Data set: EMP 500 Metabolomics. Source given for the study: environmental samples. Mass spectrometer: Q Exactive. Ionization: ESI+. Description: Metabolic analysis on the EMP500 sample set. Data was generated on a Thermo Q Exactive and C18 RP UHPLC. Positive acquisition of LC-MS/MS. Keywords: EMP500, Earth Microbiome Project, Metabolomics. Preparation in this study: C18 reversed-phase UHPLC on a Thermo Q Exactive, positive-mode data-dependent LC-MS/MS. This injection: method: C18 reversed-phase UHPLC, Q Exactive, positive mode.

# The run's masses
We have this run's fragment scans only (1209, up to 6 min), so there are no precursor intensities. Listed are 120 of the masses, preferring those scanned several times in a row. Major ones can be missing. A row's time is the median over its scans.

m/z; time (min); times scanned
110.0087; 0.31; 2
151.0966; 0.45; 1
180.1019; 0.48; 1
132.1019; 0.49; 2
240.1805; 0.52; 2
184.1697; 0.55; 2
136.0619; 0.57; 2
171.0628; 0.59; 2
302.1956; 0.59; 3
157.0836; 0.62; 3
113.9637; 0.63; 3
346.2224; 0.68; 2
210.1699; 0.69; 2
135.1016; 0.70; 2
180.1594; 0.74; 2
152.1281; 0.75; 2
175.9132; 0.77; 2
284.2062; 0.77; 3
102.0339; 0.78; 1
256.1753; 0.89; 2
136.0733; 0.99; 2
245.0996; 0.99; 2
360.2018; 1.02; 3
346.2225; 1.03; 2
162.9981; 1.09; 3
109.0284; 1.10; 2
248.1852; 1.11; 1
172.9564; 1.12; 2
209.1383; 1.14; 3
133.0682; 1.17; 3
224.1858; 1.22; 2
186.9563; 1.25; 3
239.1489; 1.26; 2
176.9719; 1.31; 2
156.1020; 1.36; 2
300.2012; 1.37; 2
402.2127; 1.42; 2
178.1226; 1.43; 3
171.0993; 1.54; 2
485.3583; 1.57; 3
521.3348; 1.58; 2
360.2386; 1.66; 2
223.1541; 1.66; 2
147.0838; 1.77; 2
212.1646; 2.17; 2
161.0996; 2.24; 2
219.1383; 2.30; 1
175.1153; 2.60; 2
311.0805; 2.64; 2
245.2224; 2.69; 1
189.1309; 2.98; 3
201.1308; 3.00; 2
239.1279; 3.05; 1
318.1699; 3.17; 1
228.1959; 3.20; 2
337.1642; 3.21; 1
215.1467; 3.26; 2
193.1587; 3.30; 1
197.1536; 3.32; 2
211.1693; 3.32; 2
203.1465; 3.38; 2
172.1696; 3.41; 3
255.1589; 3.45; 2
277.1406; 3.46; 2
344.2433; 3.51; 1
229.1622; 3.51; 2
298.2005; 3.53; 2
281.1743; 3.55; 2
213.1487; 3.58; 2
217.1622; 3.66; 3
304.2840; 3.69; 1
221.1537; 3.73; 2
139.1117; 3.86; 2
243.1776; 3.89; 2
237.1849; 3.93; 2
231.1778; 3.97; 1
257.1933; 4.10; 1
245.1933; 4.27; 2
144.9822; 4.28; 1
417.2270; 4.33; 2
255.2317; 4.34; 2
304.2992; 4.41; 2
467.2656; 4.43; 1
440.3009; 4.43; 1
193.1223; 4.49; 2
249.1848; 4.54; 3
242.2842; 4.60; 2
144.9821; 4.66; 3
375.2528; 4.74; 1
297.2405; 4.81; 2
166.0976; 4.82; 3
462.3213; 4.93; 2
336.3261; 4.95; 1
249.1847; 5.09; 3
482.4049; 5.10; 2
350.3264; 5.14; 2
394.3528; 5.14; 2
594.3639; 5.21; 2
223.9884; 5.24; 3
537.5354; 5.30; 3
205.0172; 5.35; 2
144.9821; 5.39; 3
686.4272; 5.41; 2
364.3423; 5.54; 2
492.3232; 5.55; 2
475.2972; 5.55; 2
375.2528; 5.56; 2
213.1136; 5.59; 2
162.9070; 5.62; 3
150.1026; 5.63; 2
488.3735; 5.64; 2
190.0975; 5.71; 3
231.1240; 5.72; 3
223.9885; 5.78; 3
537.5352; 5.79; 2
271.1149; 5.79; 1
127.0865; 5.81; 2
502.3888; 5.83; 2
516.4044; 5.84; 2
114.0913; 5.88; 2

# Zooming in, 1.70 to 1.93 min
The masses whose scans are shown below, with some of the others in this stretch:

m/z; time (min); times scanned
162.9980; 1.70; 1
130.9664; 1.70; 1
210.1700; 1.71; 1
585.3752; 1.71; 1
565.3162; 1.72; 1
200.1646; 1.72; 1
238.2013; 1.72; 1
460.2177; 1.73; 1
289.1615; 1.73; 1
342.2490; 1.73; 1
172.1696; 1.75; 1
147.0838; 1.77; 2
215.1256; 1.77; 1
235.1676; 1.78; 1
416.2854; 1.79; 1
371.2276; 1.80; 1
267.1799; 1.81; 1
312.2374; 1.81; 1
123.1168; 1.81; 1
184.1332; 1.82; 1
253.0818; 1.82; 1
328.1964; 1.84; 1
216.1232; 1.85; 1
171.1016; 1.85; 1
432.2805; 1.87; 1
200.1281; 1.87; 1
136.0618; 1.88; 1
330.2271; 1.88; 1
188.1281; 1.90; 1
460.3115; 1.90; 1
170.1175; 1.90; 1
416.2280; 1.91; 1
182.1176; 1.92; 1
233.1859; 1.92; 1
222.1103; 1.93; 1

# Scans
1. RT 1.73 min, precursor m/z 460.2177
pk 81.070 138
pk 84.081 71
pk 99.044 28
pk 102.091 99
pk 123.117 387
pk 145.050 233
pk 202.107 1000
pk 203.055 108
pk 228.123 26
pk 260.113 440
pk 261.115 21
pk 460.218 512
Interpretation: Ion formula probably C21H34NO10+. (p = 0.58).
Structure candidates for C21H33NO10 [M+H]+, most likely first:
- CC1(C)CC(OC(=O)CCC(=O)O)CC(C)(C)N1CCOC(=O)CCC(=O)OCC(=O)O (in silico), p=11%
- none of these, p=89%
Peak formulas, by exact mass:
- 81.070: C6H9+
- 84.081: C5H10N+
- 102.091: C5H12NO+
- 123.117: C9H15+
- 145.050: C6H9O4+
- 202.107: C9H16NO4+
- 203.055: C8H11O6+
- 260.113: C11H18NO6+
- 460.218: C21H34NO10+ (precursor)

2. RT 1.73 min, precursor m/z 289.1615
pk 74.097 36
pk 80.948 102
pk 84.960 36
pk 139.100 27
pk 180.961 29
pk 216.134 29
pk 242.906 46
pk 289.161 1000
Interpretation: Composition C12H26NaO6+; not identified further. Another ion of the same compound would help confirm this.

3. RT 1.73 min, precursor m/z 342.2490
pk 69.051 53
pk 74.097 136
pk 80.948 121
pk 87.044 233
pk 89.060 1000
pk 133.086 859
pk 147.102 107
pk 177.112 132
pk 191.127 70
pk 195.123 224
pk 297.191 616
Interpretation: Likely formula C15H32O7 ([M+NH4]+, ion C15H36NO7+). (p = 0.77).
Structure candidates for C15H32O7 [M+NH4]+, most likely first:
- CC(C)OCCOCCOCCOCCOCCOCCO, p=14%
- CCCOCCOCCOCCOCCOCCOCCO, p=5%
- none of these, p=81%
Peak formulas, by exact mass:
- 87.044: C4H7O2+
- 89.060: C4H9O2+
- 133.086: C6H13O3+
- 147.102: C7H15O3+
- 177.112: C8H17O4+
- 195.123: C8H19O5+
- 297.191: C13H29O7+ (C2H7N lost)

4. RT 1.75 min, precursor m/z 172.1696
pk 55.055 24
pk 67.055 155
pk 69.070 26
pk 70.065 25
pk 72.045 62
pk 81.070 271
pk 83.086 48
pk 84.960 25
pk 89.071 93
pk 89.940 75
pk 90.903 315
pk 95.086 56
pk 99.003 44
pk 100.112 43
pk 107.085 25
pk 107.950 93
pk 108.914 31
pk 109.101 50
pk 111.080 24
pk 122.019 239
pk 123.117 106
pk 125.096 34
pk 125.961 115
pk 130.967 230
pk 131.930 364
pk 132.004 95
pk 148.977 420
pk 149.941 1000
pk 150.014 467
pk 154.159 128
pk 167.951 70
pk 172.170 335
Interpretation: Likely formula C10H21NO ([M+H]+, ion C10H22NO+). Much of the strong signal is not assigned to this ion.

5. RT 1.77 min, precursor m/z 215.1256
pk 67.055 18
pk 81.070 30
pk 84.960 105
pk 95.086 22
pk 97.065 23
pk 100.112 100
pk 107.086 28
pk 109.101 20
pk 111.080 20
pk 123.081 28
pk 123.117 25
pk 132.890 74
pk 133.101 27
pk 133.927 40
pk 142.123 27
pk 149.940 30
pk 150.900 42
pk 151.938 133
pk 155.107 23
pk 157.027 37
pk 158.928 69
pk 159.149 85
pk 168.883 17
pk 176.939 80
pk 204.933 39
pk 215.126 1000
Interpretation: Composition C9H20NaO4+; not identified further. Another ion of the same compound would help confirm this.

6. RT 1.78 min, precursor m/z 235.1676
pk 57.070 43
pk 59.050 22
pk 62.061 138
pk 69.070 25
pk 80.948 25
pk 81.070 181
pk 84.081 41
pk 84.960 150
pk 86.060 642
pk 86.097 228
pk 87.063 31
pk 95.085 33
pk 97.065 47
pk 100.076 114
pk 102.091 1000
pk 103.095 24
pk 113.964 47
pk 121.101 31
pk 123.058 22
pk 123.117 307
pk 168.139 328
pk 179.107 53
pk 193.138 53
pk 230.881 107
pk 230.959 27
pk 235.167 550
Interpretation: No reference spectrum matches. No formula scored well. Low-mass fragments fit 168.139 C10H18NO+, 123.117 C9H15+, 86.097 C5H12N+, 81.070 C6H9+, 62.061 C2H8NO+. Commonly read as 86.097 (leucine or isoleucine immonium), though other structures fit.

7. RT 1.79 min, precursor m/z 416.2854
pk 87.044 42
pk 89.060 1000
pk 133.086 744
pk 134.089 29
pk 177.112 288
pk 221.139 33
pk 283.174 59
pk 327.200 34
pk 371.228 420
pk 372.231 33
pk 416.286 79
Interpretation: Likely formula C18H38O9 ([M+NH4]+, ion C18H42NO9+). (p = 0.84). Class: Organooxygen compounds.
Structure candidates for C18H38O9 [M+NH4]+, most likely first:
- 3,6,9,12,15,18,21,24-octaoxahexacosan-1-ol, CCOCCOCCOCCOCCOCCOCCOCCOCCO, p=41%
- none of these, p=59%
Peak formulas, by exact mass:
- 87.044: C4H7O2+
- 89.060: C4H9O2+
- 133.086: C6H13O3+
- 177.112: C8H17O4+
- 283.174: C12H27O7+
- 371.228: C16H35O9+ (C2H7N lost)
- 416.286: C18H42NO9+ (precursor)

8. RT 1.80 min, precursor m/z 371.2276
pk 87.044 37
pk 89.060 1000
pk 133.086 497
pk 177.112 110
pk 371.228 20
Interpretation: Best structure, with high confidence: Octaethylene glycol, OCCOCCOCCOCCOCCOCCOCCOCCO (C16H34O9, [M+H]+). (p = 0.92). Class: Organooxygen compounds.
Structure candidates for C16H34O9 [M+H]+, most likely first:
- Octaethylene glycol, OCCOCCOCCOCCOCCOCCOCCOCCO, p=92%
- none of these, p=8%
Peak formulas, by exact mass:
- 89.060: C4H9O2+ (*CCOCCO)
- 133.086: C6H13O3+ (*CCOCCOCCO)
- 177.112: C8H17O4+ (*CCOCCOCCOCCO)
- 371.228: C16H35O9+ (precursor)

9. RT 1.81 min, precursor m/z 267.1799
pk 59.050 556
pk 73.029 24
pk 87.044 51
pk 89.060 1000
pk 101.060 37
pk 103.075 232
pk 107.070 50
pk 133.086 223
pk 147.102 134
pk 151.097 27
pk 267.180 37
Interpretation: Composition C12H27O6+; not identified further. (p = 1.00). Class: Organooxygen compounds.
Peak formulas, by exact mass:
- 59.050: C3H7O+
- 87.044: C4H7O2+
- 89.060: C4H9O2+
- 103.075: C5H11O2+
- 107.070: C4H11O3+
- 133.086: C6H13O3+
- 147.102: C7H15O3+
- 267.180: C12H27O6+ (precursor)

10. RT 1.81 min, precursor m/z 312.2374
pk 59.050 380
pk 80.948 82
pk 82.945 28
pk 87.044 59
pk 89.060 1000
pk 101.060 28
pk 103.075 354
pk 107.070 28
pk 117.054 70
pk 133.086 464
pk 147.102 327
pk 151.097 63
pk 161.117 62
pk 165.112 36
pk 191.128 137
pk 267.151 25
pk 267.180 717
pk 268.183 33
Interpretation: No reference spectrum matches. No formula scored well. Losses from the precursor: C2H7N to 267.180. Low-mass fragments fit 89.060 C4H9O2+, 87.044 C4H7O2+, 59.050 C3H7O+. Commonly read as 89.060 (polyethylene glycol unit), though other structures fit.

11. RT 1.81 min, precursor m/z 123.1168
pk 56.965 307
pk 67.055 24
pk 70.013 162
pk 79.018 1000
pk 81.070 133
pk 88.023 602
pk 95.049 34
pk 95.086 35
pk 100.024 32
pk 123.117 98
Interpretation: Ion formula probably C9H15+. Much of the strong signal is not assigned to this ion.

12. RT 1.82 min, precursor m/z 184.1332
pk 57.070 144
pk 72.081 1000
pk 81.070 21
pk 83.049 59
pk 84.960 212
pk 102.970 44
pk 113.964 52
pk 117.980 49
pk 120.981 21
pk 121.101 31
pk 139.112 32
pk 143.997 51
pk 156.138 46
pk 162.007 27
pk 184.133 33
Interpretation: Composition C10H18NO2+; not identified further. (p = 0.99). Class: Carboxylic acids and derivatives.
Peak formulas, by exact mass:
- 57.070: C4H9+
- 72.081: C4H10N+
- 83.049: C5H7O+
- 156.138: C9H18NO+ (CO lost)
- 184.133: C10H18NO2+ (precursor)

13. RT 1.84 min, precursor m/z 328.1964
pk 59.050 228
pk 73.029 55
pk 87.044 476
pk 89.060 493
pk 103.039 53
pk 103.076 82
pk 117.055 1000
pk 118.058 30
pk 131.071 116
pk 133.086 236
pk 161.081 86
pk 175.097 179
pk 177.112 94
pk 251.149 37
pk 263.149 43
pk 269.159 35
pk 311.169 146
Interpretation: [M+NH4]+ of C13H26O8, probably COC(=O)COCCOCCOCCOCCOCCO. (p = 0.71). Class: Carboxylic acids and derivatives.
Structure candidates for C13H26O8 [M+NH4]+, most likely first:
- COC(=O)COCCOCCOCCOCCOCCO, p=71%
- none of these, p=29%
Peak formulas, by exact mass:
- 59.050: C3H7O+
- 73.029: C3H5O2+
- 87.044: C4H7O2+
- 89.060: C4H9O2+ (*CCOCCO)
- 103.039: C4H7O3+
- 103.076: C5H11O2+
- 117.055: C5H9O3+
- 131.071: C6H11O3+
- 133.086: C6H13O3+ (*CCOCCOCCO)
- 161.081: C7H13O4+
- 175.097: C8H15O4+
- 177.112: C8H17O4+ (*CCOCCOCCOCCO)
- 263.149: C12H23O6+
- 311.169: C13H27O8+ (NH3 lost)

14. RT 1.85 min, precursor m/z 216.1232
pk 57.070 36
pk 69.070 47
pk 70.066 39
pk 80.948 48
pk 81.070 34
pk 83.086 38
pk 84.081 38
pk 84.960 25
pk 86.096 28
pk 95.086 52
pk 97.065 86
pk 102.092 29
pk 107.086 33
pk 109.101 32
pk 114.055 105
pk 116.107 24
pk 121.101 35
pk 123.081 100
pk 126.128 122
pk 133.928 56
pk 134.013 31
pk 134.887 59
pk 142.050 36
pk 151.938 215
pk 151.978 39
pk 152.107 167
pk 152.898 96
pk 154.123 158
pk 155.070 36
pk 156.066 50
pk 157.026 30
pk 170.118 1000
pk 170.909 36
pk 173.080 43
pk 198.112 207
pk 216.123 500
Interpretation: Composition C10H18NO4+; not identified further. (p = 0.99).
Peak formulas, by exact mass:
- 69.070: C5H9+
- 95.086: C7H11+
- 97.065: C6H9O+
- 114.055: C5H8NO2+
- 123.081: C8H11O+ (C2H7NO3 lost)
- 126.128: C8H16N+ (C2H2O4 lost)
- 152.107: C9H14NO+ (CH2O2 + H2O lost)
- 154.123: C9H16NO+ (CH2O3 lost)
- 156.066: C7H10NO3+ (C3H8O lost)
- 170.118: C9H16NO2+ (CH2O2 lost)
- 173.080: C8H13O4+ (C2H5N lost)
- 198.112: C10H16NO3+ (H2O lost)
- 216.123: C10H18NO4+ (precursor)

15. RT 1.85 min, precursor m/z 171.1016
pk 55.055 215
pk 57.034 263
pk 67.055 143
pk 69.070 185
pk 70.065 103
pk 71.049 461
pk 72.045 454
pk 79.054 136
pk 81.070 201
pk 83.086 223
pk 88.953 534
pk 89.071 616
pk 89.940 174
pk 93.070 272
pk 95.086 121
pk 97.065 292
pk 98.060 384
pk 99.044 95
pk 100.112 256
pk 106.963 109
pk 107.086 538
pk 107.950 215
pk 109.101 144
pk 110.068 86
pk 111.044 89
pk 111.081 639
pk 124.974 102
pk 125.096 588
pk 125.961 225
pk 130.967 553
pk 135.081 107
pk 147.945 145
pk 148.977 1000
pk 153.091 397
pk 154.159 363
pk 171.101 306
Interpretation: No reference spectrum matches. No formula scored well. Losses from the precursor: H2O to 153.091, CH2O2 to 125.096, C2H4O2 to 111.081, CH2O2 + H2O to 107.086. Low-mass fragments fit 109.101 C8H13+, 107.086 C8H11+, 99.044 C5H7O2+, 98.060 C5H8NO+, 95.086 C7H11+, 93.070 C7H9+, 83.086 C6H11+, 81.070 C6H9+, 79.054 C6H7+, 71.049 C4H7O+, 69.070 C5H9+, 67.055 C5H7+, 57.034 C3H5O+, 55.055 C4H7+.

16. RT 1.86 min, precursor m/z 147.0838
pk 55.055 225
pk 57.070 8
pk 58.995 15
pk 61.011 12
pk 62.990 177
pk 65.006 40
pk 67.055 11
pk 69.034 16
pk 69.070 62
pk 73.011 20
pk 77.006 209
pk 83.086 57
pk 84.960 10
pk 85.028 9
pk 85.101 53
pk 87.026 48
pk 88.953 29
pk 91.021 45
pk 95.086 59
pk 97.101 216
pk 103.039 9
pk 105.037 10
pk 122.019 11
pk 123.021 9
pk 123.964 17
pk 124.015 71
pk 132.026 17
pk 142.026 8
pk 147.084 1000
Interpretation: Likely formula C7H14OS ([M+H]+, ion C7H15OS+). (p = 0.85).
Peak formulas, by exact mass:
- 55.055: C4H7+ (C3H8OS lost)
- 58.995: C2H3S+ (C5H12O lost)
- 61.011: C2H5S+ (C5H10O lost)
- 62.990: CH3OS+ (C6H12 lost)
- 65.006: CH5OS+ (C6H10 lost)
- 67.055: C5H7+
- 69.034: C4H5O+
- 69.070: C5H9+ (C2H6OS lost)
- 73.011: C3H5S+ (C4H10O lost)
- 77.006: C2H5OS+ (C5H10 lost)
- 83.086: C6H11+ (CH4OS lost)
- 85.101: C6H13+ (CH2OS lost)
- 87.026: C4H7S+ (C3H8O lost)
- 91.021: C3H7OS+ (C4H8 lost)
- 95.086: C7H11+
- 97.101: C7H13+ (H2OS lost)
- 105.037: C4H9OS+ (C3H6 lost)
- 147.084: C7H15OS+ (precursor)

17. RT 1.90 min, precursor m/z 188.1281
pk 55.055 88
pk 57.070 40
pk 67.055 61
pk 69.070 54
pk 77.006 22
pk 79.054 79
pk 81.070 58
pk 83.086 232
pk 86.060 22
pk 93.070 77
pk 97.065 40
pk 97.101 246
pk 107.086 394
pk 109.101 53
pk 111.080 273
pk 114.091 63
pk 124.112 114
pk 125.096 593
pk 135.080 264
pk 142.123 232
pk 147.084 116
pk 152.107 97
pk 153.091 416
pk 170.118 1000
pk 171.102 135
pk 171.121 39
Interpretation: [M+H]+ of C9H17NO3; best candidate, uncertain: 9-amino-9-oxononanoic acid, NC(=O)CCCCCCCC(=O)O. (p = 0.52). Class: Fatty Acyls.
Structure candidates for C9H17NO3 [M+H]+, most likely first:
- 9-amino-9-oxononanoic acid, NC(=O)CCCCCCCC(=O)O, p=52%
- 8-amino-7-oxononanoic acid, CC(N)C(=O)CCCCCC(=O)O, p=7%
- 8-amino-2-methyl-8-oxooctanoic acid, CC(CCCCCC(N)=O)C(=O)O, p=5%
- none of these, p=36%
Peak formulas, by exact mass:
- 55.055: C4H7+
- 57.070: C4H9+
- 67.055: C5H7+
- 69.070: C5H9+
- 79.054: C6H7+
- 81.070: C6H9+
- 83.086: C6H11+
- 93.070: C7H9+
- 97.101: C7H13+ (C2H5NO3 lost)
- 107.086: C8H11+
- 109.101: C8H13+ (CH5NO3 lost)
- 111.080: C7H11O+ (C2H7NO2 lost)
- 114.091: C6H12NO+ (C3H6O2 lost)
- 124.112: C8H14N+ (CH2O2 + H2O lost)
- 125.096: C8H13O+ (CH5NO2 lost)
- 135.080: C9H11O+ (2 H2O + NH3 lost)
- 142.123: C8H16NO+ (CH2O2 lost)
- 152.107: C9H14NO+ (2 H2O lost)
- 153.091: C9H13O2+ (H2O + NH3 lost)
- 170.118: C9H16NO2+ (H2O lost)
- 171.102: C9H15O3+ (NH3 lost)

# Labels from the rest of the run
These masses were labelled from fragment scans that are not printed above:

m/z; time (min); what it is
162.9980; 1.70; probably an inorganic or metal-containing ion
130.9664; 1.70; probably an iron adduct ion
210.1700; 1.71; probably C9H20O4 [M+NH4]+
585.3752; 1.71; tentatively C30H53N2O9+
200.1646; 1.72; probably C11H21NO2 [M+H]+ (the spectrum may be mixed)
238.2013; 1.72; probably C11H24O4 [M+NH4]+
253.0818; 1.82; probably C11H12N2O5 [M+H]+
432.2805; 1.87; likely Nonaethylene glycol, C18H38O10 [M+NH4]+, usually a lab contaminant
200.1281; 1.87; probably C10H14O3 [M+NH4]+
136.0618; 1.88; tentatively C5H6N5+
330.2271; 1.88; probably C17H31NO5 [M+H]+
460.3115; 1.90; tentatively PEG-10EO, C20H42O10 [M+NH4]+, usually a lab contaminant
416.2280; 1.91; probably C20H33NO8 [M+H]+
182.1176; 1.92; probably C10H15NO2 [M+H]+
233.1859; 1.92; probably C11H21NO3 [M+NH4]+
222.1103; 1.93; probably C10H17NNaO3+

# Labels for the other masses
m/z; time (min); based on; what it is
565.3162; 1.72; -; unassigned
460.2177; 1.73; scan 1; tentatively C21H34NO10+
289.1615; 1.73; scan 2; probably C12H26NaO6+
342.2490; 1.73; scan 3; probably C15H32O7 [M+NH4]+
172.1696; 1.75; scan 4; probably C10H21NO [M+H]+ (the spectrum may be mixed)
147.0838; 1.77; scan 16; probably C7H14OS [M+H]+
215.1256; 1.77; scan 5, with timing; probably [M+Na]+ of the molecule that gives 210.1700 (C9H20O4)
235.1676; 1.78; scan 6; unassigned
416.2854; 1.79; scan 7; probably C18H38O9 [M+NH4]+, in a PEG-type series, so probably a contaminant
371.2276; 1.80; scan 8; Octaethylene glycol, C16H34O9 [M+H]+, usually a lab contaminant
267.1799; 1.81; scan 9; C12H27O6+
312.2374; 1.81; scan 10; unassigned
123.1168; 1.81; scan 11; tentatively C9H15+ (the spectrum may be mixed)
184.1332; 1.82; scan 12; C10H18NO2+
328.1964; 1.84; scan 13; likely COC(=O)COCCOCCOCCOCCOCCO, C13H26O8 [M+NH4]+, usually a lab contaminant
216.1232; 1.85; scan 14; C10H18NO4+
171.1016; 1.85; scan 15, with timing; probably [M+H-NH3]+ of the molecule that gives 188.1281 (tentatively 9-amino-9-oxononanoic acid)
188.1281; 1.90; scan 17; tentatively 9-amino-9-oxononanoic acid, C9H17NO3 [M+H]+
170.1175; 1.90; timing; probably [M+H-H2O]+ of the molecule that gives 188.1281 (tentatively 9-amino-9-oxononanoic acid)

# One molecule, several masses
- At 1.71 min, 2 masses probably come from one molecule, C9H20O4: 210.1700 [M+NH4]+ and 215.1256 [M+Na]+.
- At 1.90 min, 3 masses probably come from one molecule, tentatively 9-amino-9-oxononanoic acid (C9H17NO3): 188.1281 [M+H]+, 170.1175 [M+H-H2O]+ and 171.1016 [M+H-NH3]+.